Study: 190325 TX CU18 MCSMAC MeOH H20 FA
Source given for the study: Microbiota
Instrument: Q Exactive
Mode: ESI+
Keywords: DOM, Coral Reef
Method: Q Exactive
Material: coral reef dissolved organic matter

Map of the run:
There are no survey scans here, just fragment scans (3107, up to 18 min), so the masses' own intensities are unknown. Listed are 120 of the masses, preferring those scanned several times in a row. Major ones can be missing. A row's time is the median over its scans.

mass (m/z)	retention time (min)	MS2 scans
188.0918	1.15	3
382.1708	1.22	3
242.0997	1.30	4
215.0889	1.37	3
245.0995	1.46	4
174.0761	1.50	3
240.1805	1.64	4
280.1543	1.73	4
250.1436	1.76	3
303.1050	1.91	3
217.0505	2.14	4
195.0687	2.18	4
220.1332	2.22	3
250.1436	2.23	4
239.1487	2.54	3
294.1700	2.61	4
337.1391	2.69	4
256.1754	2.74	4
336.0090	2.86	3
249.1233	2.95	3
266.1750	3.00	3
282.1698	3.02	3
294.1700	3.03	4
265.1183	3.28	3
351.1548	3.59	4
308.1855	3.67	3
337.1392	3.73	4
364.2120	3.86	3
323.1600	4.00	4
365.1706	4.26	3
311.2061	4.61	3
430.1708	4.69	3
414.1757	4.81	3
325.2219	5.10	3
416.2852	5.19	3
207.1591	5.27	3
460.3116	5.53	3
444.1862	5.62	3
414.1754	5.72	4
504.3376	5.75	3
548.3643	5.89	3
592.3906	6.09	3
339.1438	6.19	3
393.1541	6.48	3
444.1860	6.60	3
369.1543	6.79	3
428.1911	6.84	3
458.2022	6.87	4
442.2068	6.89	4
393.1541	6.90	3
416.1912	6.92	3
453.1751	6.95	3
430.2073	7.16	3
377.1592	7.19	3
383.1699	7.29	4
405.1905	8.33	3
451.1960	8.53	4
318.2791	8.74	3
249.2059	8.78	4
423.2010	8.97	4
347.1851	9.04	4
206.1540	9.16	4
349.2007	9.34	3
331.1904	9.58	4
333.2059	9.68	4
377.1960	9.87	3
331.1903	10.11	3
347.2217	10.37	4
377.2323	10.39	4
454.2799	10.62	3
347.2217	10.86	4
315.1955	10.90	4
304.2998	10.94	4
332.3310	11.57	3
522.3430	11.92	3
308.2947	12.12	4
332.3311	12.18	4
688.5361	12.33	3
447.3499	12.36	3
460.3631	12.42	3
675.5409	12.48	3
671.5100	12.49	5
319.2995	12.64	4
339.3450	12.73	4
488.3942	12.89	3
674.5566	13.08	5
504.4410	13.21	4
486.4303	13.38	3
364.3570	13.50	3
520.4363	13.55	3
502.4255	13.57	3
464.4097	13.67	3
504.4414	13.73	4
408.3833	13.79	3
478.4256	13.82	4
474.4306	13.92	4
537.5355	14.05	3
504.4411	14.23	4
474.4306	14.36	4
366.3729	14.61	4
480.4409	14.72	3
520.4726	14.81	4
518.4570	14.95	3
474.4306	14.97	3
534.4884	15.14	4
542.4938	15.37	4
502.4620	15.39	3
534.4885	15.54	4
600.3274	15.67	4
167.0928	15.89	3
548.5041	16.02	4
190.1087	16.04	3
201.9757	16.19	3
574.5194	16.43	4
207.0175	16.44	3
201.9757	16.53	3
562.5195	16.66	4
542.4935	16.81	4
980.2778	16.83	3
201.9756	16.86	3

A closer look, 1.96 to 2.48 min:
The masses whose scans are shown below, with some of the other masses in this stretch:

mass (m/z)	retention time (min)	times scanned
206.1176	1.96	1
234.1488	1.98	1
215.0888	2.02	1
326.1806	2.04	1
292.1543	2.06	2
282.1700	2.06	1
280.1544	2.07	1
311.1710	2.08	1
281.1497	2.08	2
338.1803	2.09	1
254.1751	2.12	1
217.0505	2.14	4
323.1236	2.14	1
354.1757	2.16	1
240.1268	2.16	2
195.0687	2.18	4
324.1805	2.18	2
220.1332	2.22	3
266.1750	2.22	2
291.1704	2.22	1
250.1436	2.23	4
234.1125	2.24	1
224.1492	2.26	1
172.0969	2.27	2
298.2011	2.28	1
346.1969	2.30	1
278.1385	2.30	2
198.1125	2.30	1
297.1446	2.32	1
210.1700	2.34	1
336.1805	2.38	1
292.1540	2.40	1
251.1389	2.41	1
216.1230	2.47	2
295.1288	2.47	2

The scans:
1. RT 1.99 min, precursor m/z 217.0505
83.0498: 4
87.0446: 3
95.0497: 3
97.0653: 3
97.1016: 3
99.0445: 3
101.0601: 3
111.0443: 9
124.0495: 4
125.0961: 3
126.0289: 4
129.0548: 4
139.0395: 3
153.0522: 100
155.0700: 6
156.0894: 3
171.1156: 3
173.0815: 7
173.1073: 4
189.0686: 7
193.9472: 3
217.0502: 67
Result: C7H14NaO4S+; most likely C7H14O4S as [M+Na]+. No structure assigned. This ion alone may not settle the call.
Peak assignments:
  217.0502 = precursor
  153.0522 = C6H10NaO3+ loss of CH4OS
  129.0548 = C6H9O3+
  111.0443 = C6H7O2+

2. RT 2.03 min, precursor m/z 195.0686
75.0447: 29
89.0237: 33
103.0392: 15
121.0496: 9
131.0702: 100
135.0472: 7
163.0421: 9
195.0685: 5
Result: Elutes with scan 1, and together they fit one molecule, C7H14O4S, as [M+Na]+ there and [M+H]+ here. That would make the ion C7H15O4S+.
Peak assignments:
  195.0685 = precursor
  163.0421 = C6H11O3S+ loss of CH4O
  135.0472 = C5H11O2S+ loss of C2H4O2
  131.0702 = C6H11O3+ loss of CH4OS
  121.0496 = C4H9O4+ loss of C3H6S
  103.0392 = C4H7O3+ loss of C3H8OS
  89.0237 = C3H5O3+ loss of C4H10OS
  75.0447 = C3H7O2+ loss of C4H8O2S

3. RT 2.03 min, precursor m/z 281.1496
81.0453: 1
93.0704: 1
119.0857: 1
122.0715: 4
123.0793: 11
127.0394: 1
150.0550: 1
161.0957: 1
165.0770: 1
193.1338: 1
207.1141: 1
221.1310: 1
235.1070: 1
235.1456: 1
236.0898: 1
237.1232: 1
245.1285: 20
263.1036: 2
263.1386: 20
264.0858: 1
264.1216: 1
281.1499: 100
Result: Ion formula C14H21N2O4+; adduct and structure open.

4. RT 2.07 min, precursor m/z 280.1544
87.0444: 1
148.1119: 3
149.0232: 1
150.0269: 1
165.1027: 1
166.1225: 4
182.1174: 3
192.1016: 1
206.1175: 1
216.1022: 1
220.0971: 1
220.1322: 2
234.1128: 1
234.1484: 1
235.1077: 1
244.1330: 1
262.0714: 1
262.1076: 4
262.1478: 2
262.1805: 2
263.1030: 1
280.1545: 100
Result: Ion formula C15H22NO4+; adduct and structure open.
Peak assignments:
  280.1545 = precursor
  244.1330 = C15H18NO2+ loss of 2 H2O
  234.1484 = C14H20NO2+ loss of CH2O2
  234.1128 = C13H16NO3+ loss of C2H6O
  220.0971 = C12H14NO3+ loss of C3H8O
  216.1022 = C13H14NO2+
  206.1175 = C12H16NO2+ loss of C3H6O2
  192.1016 = C11H14NO2+ loss of C4H8O2
  182.1174 = C10H16NO2+ loss of C5H6O2
  166.1225 = C10H16NO+ loss of C5H6O3
  149.0232 = C8H5O3+ loss of C7H17NO
  148.1119 = C10H14N+ loss of C5H8O4
  87.0444 = C4H7O2+ loss of C11H15NO2

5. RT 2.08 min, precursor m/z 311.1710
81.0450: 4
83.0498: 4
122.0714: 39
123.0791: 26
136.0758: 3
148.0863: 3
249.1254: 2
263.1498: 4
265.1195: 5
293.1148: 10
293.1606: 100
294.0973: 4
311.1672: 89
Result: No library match. Candidate ion formulas, none certain: C14H23N4O4+ 0.47. Precursor loses H2O to 293.1606. Fragments with one fitting formula: 122.0714 C6H8N3+.

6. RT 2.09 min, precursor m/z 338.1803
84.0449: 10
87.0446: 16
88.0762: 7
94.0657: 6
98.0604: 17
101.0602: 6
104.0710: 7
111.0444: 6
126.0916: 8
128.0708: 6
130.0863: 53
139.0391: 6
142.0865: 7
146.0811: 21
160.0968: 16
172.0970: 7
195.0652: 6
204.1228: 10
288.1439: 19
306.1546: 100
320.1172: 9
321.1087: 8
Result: C14H28NO8+; most likely C14H27NO8 as [M+H]+. No structure assigned.
Peak assignments:
  306.1546 = C13H24NO7+ loss of CH4O
  288.1439 = C13H22NO6+
  204.1228 = C9H18NO4+ loss of C5H10O4
  172.0970 = C8H14NO3+ loss of C6H14O5
  160.0968 = C7H14NO3+ loss of C7H14O5
  146.0811 = C6H12NO3+ loss of C8H16O5
  142.0865 = C7H12NO2+ loss of C7H16O6
  139.0391 = C7H7O3+
  130.0863 = C6H12NO2+
  128.0708 = C6H10NO2+
  126.0916 = C7H12NO+
  111.0444 = C6H7O2+
  104.0710 = C4H10NO2+
  101.0602 = C5H9O2+
  98.0604 = C5H8NO+
  94.0657 = C6H8N+
  88.0762 = C4H10NO+
  87.0446 = C4H7O2+
  84.0449 = C4H6NO+

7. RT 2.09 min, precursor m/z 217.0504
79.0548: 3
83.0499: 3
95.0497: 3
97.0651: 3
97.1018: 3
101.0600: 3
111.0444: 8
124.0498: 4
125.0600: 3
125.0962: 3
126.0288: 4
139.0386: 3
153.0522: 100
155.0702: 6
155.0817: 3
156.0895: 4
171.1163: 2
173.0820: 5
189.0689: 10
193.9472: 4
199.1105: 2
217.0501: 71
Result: C7H14NaO4S+; most likely C7H14O4S as [M+Na]+. No structure assigned. This ion alone may not settle the call.
Peak assignments:
  217.0501 = precursor
  153.0522 = C6H10NaO3+ loss of CH4OS
  111.0444 = C6H7O2+

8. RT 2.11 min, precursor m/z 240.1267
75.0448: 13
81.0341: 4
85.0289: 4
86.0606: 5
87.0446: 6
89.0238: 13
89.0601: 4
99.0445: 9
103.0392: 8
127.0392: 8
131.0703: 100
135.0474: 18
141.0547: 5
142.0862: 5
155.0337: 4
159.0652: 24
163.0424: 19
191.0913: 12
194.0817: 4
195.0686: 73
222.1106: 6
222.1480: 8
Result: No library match. Candidate ion formulas, none certain: C9H22NO4S+ 0.12. Precursor loses C2H7N to 195.0686.

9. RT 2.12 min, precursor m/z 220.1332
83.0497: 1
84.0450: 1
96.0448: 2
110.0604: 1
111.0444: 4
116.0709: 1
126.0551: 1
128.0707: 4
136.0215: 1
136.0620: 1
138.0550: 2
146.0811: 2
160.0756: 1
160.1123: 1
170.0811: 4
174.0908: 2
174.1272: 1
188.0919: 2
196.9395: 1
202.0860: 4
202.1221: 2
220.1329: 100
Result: C13H18NO2+; most likely C13H17NO2 as [M+H]+. No structure assigned.
Peak assignments:
  220.1329 = precursor
  174.1272 = C12H16N+ loss of CH2O2
  174.0908 = C11H12NO+ loss of C2H6O
  160.1123 = C11H14N+ loss of C2H4O2
  160.0756 = C10H10NO+ loss of C3H8O
  138.0550 = C7H8NO2+ loss of C6H10
  128.0707 = C6H10NO2+ loss of C7H8
  126.0551 = C6H8NO2+ loss of C7H10
  116.0709 = C5H10NO2+ loss of C8H8
  111.0444 = C6H7O2+ loss of C7H11N
  110.0604 = C6H8NO+ loss of C7H10O
  96.0448 = C5H6NO+ loss of C8H12O
  84.0450 = C4H6NO+ loss of C9H12O
  83.0497 = C5H7O+ loss of C8H11NO

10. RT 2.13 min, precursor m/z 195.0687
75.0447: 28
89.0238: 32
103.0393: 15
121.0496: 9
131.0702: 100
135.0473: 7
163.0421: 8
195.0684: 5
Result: Appears at about the same time as scan 1, and the two masses fit one molecule, C7H14O4S, as [M+Na]+ there and [M+H]+ here. That would make the ion C7H15O4S+.
Peak assignments:
  195.0684 = precursor
  163.0421 = C6H11O3S+ loss of CH4O
  135.0473 = C5H11O2S+ loss of C2H4O2
  131.0702 = C6H11O3+ loss of CH4OS
  121.0496 = C4H9O4+ loss of C3H6S
  103.0393 = C4H7O3+ loss of C3H8OS
  89.0238 = C3H5O3+ loss of C4H10OS
  75.0447 = C3H7O2+ loss of C4H8O2S

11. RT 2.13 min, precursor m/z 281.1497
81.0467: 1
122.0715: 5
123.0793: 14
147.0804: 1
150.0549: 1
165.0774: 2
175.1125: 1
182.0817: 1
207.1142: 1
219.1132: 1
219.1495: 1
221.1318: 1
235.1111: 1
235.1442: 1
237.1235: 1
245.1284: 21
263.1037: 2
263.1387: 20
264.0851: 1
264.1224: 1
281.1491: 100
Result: Ion formula C14H21N2O4+; adduct and structure open.
Peak assignments:
  281.1491 = precursor
  263.1387 = C14H19N2O3+ loss of H2O
  245.1284 = C14H17N2O2+ loss of 2 H2O
  150.0549 = C8H8NO2+ loss of C6H13NO2

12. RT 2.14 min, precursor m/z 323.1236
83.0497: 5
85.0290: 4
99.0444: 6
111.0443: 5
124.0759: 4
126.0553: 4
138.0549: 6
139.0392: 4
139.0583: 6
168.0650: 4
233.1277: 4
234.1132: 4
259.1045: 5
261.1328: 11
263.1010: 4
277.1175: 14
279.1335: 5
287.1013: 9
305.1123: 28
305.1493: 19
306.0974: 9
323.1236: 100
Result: Best ion formula, uncertain: C15H19N2O6+. This spectrum alone may not be enough to confirm it.
Peak assignments:
  323.1236 = precursor
  306.0974 = C15H16NO6+ loss of NH3
  234.1132 = C13H16NO3+ loss of C2H3NO3
  168.0650 = C8H10NO3+ loss of C7H9NO3
  139.0392 = C7H7O3+ loss of C8H12N2O3
  138.0549 = C7H8NO2+ loss of C8H11NO4
  126.0553 = C6H8NO2+ loss of C9H11NO4
  124.0759 = C7H10NO+ loss of C8H9NO5
  111.0443 = C6H7O2+
  99.0444 = C5H7O2+
  85.0290 = C4H5O2+
  83.0497 = C5H7O+

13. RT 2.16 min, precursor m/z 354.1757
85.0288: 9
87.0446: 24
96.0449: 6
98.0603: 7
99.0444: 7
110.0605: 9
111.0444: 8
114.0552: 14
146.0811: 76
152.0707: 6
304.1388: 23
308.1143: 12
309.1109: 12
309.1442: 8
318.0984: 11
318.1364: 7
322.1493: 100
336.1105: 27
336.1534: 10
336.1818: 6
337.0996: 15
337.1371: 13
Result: C14H28NO9+; most likely C14H27NO9 as [M+H]+. No structure assigned.

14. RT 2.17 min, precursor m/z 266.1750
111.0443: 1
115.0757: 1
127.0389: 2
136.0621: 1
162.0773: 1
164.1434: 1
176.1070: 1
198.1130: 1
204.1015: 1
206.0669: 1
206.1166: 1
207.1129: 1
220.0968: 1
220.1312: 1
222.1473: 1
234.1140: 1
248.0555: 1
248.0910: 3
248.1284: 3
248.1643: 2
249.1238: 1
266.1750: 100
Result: Ion formula C15H24NO3+; adduct and structure open.

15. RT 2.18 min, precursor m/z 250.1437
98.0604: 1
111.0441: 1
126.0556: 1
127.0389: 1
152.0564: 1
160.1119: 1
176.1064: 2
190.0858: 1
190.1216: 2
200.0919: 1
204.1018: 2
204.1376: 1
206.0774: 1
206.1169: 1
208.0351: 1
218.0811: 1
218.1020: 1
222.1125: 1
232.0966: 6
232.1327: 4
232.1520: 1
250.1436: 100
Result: Best ion formula, uncertain: C14H20NO3+. This spectrum alone may not be enough to confirm it.

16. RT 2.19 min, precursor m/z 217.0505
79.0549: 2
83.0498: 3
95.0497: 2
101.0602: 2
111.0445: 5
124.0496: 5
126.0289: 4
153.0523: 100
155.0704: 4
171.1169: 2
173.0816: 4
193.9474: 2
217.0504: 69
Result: C7H14NaO4S+; most likely C7H14O4S as [M+Na]+. No structure assigned. This ion alone may not settle the call.
Peak assignments:
  217.0504 = precursor
  153.0523 = C6H10NaO3+ loss of CH4OS
  111.0445 = C6H7O2+

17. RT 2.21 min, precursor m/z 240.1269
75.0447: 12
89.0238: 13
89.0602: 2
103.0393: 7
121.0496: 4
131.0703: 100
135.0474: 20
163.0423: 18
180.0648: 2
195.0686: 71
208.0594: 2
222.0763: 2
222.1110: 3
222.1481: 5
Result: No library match. Candidate ion formulas, none certain: C9H22NO4S+ 0.10. Precursor loses C2H7N to 195.0686.

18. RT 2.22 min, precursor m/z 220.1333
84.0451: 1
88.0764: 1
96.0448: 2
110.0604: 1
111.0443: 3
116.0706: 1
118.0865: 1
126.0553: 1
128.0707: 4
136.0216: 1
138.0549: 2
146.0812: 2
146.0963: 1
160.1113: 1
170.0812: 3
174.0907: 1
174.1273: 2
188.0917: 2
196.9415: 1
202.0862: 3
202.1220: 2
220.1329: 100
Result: C13H18NO2+; most likely C13H17NO2 as [M+H]+. No structure assigned.
Peak assignments:
  220.1329 = precursor
  174.1273 = C12H16N+ loss of CH2O2
  146.0963 = C10H12N+ loss of C3H6O2
  138.0549 = C7H8NO2+ loss of C6H10
  128.0707 = C6H10NO2+ loss of C7H8
  126.0553 = C6H8NO2+ loss of C7H10
  118.0865 = C5H12NO2+ loss of C8H6
  116.0706 = C5H10NO2+ loss of C8H8
  111.0443 = C6H7O2+ loss of C7H11N
  110.0604 = C6H8NO+ loss of C7H10O
  96.0448 = C5H6NO+ loss of C8H12O
  88.0764 = C4H10NO+ loss of C9H8O
  84.0451 = C4H6NO+ loss of C9H12O

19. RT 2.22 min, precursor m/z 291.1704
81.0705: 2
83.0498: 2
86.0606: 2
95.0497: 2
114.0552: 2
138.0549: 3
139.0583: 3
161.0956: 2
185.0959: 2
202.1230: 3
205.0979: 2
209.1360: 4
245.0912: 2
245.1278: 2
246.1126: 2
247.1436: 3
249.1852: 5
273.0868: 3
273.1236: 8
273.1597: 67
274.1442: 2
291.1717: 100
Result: Best ion formula, uncertain: C16H23N2O3+.
Peak assignments:
  291.1717 = precursor
  273.1597 = C16H21N2O2+ loss of H2O
  138.0549 = C7H8NO2+ loss of C9H15NO
Ranked candidates for C16H22N2O3 [M+H]+:
  Procaterol, CCC(NC(C)C)C(O)c1ccc(O)c2nc(O)ccc12, p=0.26
  not listed, p=0.74

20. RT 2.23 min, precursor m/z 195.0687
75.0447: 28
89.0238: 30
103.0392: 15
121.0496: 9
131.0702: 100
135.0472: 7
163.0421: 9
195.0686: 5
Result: This mass peaks at the same time as that of scan 1, and together they fit one molecule, C7H14O4S, as [M+Na]+ there and [M+H]+ here. That would make the ion C7H15O4S+.
Peak assignments:
  195.0686 = precursor
  163.0421 = C6H11O3S+ loss of CH4O
  135.0472 = C5H11O2S+ loss of C2H4O2
  131.0702 = C6H11O3+ loss of CH4OS
  121.0496 = C4H9O4+ loss of C3H6S
  103.0392 = C4H7O3+ loss of C3H8OS
  89.0238 = C3H5O3+ loss of C4H10OS
  75.0447 = C3H7O2+ loss of C4H8O2S

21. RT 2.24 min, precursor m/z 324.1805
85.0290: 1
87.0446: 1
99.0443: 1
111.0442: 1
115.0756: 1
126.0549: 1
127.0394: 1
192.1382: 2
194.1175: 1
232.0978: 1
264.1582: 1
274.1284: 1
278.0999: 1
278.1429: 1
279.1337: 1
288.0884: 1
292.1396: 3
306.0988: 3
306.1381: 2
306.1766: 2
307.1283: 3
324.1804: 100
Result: Ion formula C17H26NO5+; adduct and structure open. This ion alone may not settle the call.

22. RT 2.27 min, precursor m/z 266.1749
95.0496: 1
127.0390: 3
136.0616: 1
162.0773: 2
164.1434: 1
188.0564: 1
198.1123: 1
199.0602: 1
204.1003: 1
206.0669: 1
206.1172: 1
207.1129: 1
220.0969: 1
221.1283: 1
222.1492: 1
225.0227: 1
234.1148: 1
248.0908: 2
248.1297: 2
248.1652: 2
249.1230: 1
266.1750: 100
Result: Ion formula C15H24NO3+; adduct and structure open.

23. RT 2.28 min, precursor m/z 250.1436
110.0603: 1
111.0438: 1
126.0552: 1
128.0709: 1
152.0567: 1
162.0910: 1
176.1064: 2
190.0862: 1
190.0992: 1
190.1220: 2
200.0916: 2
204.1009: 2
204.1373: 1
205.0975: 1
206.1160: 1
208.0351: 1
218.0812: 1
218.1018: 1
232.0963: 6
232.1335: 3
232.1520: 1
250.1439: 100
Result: Best ion formula, uncertain: C14H20NO3+. This spectrum alone may not be enough to confirm it.

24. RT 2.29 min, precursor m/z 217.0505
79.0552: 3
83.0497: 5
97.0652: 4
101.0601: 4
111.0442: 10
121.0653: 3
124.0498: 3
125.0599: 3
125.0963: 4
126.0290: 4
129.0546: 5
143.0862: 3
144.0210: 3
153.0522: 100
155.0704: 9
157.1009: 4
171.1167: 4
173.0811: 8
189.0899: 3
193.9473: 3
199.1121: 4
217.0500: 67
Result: C7H14NaO4S+; most likely C7H14O4S as [M+Na]+. No structure assigned. This ion alone may not settle the call.
Peak assignments:
  217.0500 = precursor
  153.0522 = C6H10NaO3+ loss of CH4OS
  129.0546 = C6H9O3+
  111.0442 = C6H7O2+
  97.0652 = C6H9O+
  83.0497 = C5H7O+

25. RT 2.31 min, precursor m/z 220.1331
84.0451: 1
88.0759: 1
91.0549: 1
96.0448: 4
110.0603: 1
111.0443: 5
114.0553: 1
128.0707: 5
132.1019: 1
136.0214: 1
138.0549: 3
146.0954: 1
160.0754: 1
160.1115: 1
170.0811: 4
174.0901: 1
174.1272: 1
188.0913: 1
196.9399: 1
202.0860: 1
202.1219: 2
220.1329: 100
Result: C13H18NO2+; most likely C13H17NO2 as [M+H]+. No structure assigned.
Peak assignments:
  220.1329 = precursor
  174.1272 = C12H16N+ loss of CH2O2
  160.1115 = C11H14N+ loss of C2H4O2
  160.0754 = C10H10NO+ loss of C3H8O
  138.0549 = C7H8NO2+ loss of C6H10
  132.1019 = C6H14NO2+ loss of C7H4
  128.0707 = C6H10NO2+ loss of C7H8
  114.0553 = C5H8NO2+ loss of C8H10
  111.0443 = C6H7O2+ loss of C7H11N
  110.0603 = C6H8NO+ loss of C7H10O
  96.0448 = C5H6NO+ loss of C8H12O
  91.0549 = C7H7+ loss of C6H11NO2
  88.0759 = C4H10NO+ loss of C9H8O
  84.0451 = C4H6NO+ loss of C9H12O

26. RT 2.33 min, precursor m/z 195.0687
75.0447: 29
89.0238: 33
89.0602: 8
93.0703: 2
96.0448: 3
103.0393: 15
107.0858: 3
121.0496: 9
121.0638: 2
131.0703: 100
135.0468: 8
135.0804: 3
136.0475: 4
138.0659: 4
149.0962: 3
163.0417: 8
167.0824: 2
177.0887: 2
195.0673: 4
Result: This mass peaks at the same time as that of scan 1, and the two masses fit one molecule, C7H14O4S, as [M+Na]+ there and [M+H]+ here. The ion is then C7H15O4S+.
Peak assignments:
  195.0673 = precursor
  163.0417 = C6H11O3S+ loss of CH4O
  135.0468 = C5H11O2S+ loss of C2H4O2
  131.0703 = C6H11O3+ loss of CH4OS
  121.0496 = C4H9O4+ loss of C3H6S
  103.0393 = C4H7O3+ loss of C3H8OS
  89.0602 = C4H9O2+ loss of C3H6O2S
  89.0238 = C3H5O3+ loss of C4H10OS
  75.0447 = C3H7O2+ loss of C4H8O2S

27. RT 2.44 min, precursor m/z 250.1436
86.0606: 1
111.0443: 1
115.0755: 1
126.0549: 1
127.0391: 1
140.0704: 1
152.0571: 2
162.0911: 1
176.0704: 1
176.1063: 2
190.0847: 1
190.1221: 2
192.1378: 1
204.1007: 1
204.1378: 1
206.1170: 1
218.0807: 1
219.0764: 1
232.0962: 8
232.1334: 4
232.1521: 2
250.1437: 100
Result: Best ion formula, uncertain: C14H20NO3+. This spectrum alone may not be enough to confirm it.

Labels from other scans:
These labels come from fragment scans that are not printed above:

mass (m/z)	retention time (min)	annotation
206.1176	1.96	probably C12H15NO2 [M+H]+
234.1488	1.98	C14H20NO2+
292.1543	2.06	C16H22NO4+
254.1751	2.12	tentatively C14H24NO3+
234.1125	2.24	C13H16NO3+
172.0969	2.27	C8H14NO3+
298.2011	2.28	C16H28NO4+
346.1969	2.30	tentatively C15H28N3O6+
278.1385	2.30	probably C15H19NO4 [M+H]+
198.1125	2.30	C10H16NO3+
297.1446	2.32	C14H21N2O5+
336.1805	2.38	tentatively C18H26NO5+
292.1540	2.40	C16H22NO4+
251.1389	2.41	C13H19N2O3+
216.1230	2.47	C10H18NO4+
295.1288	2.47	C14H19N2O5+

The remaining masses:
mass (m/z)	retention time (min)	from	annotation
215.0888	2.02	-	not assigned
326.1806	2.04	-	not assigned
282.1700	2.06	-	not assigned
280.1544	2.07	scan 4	C15H22NO4+
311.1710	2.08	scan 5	not assigned
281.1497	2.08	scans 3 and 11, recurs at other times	probably C14H21N2O4+ (perhaps background, or a peak's tail)
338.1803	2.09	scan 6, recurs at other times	probably C14H27NO8 [M+H]+ (perhaps background, or a peak's tail)
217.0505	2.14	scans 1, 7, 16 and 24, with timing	probably [M+Na]+ of the molecule that gives 195.0687 (C7H14O4S)
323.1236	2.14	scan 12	tentatively C15H19N2O6+
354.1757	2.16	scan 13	probably C14H27NO9 [M+H]+
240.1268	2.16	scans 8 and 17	not assigned
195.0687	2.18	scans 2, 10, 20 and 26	probably C7H14O4S [M+H]+
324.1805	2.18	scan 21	probably C17H26NO5+
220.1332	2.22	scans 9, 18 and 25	probably C13H17NO2 [M+H]+
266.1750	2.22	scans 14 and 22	probably C15H24NO3+
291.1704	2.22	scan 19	tentatively C16H23N2O3+
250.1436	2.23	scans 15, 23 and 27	tentatively C14H20NO3+
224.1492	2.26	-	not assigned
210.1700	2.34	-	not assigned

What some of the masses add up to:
- At 2.18 min, 2 masses probably come from one molecule, C7H14O4S: 195.0687 [M+H]+ and 217.0505 [M+Na]+.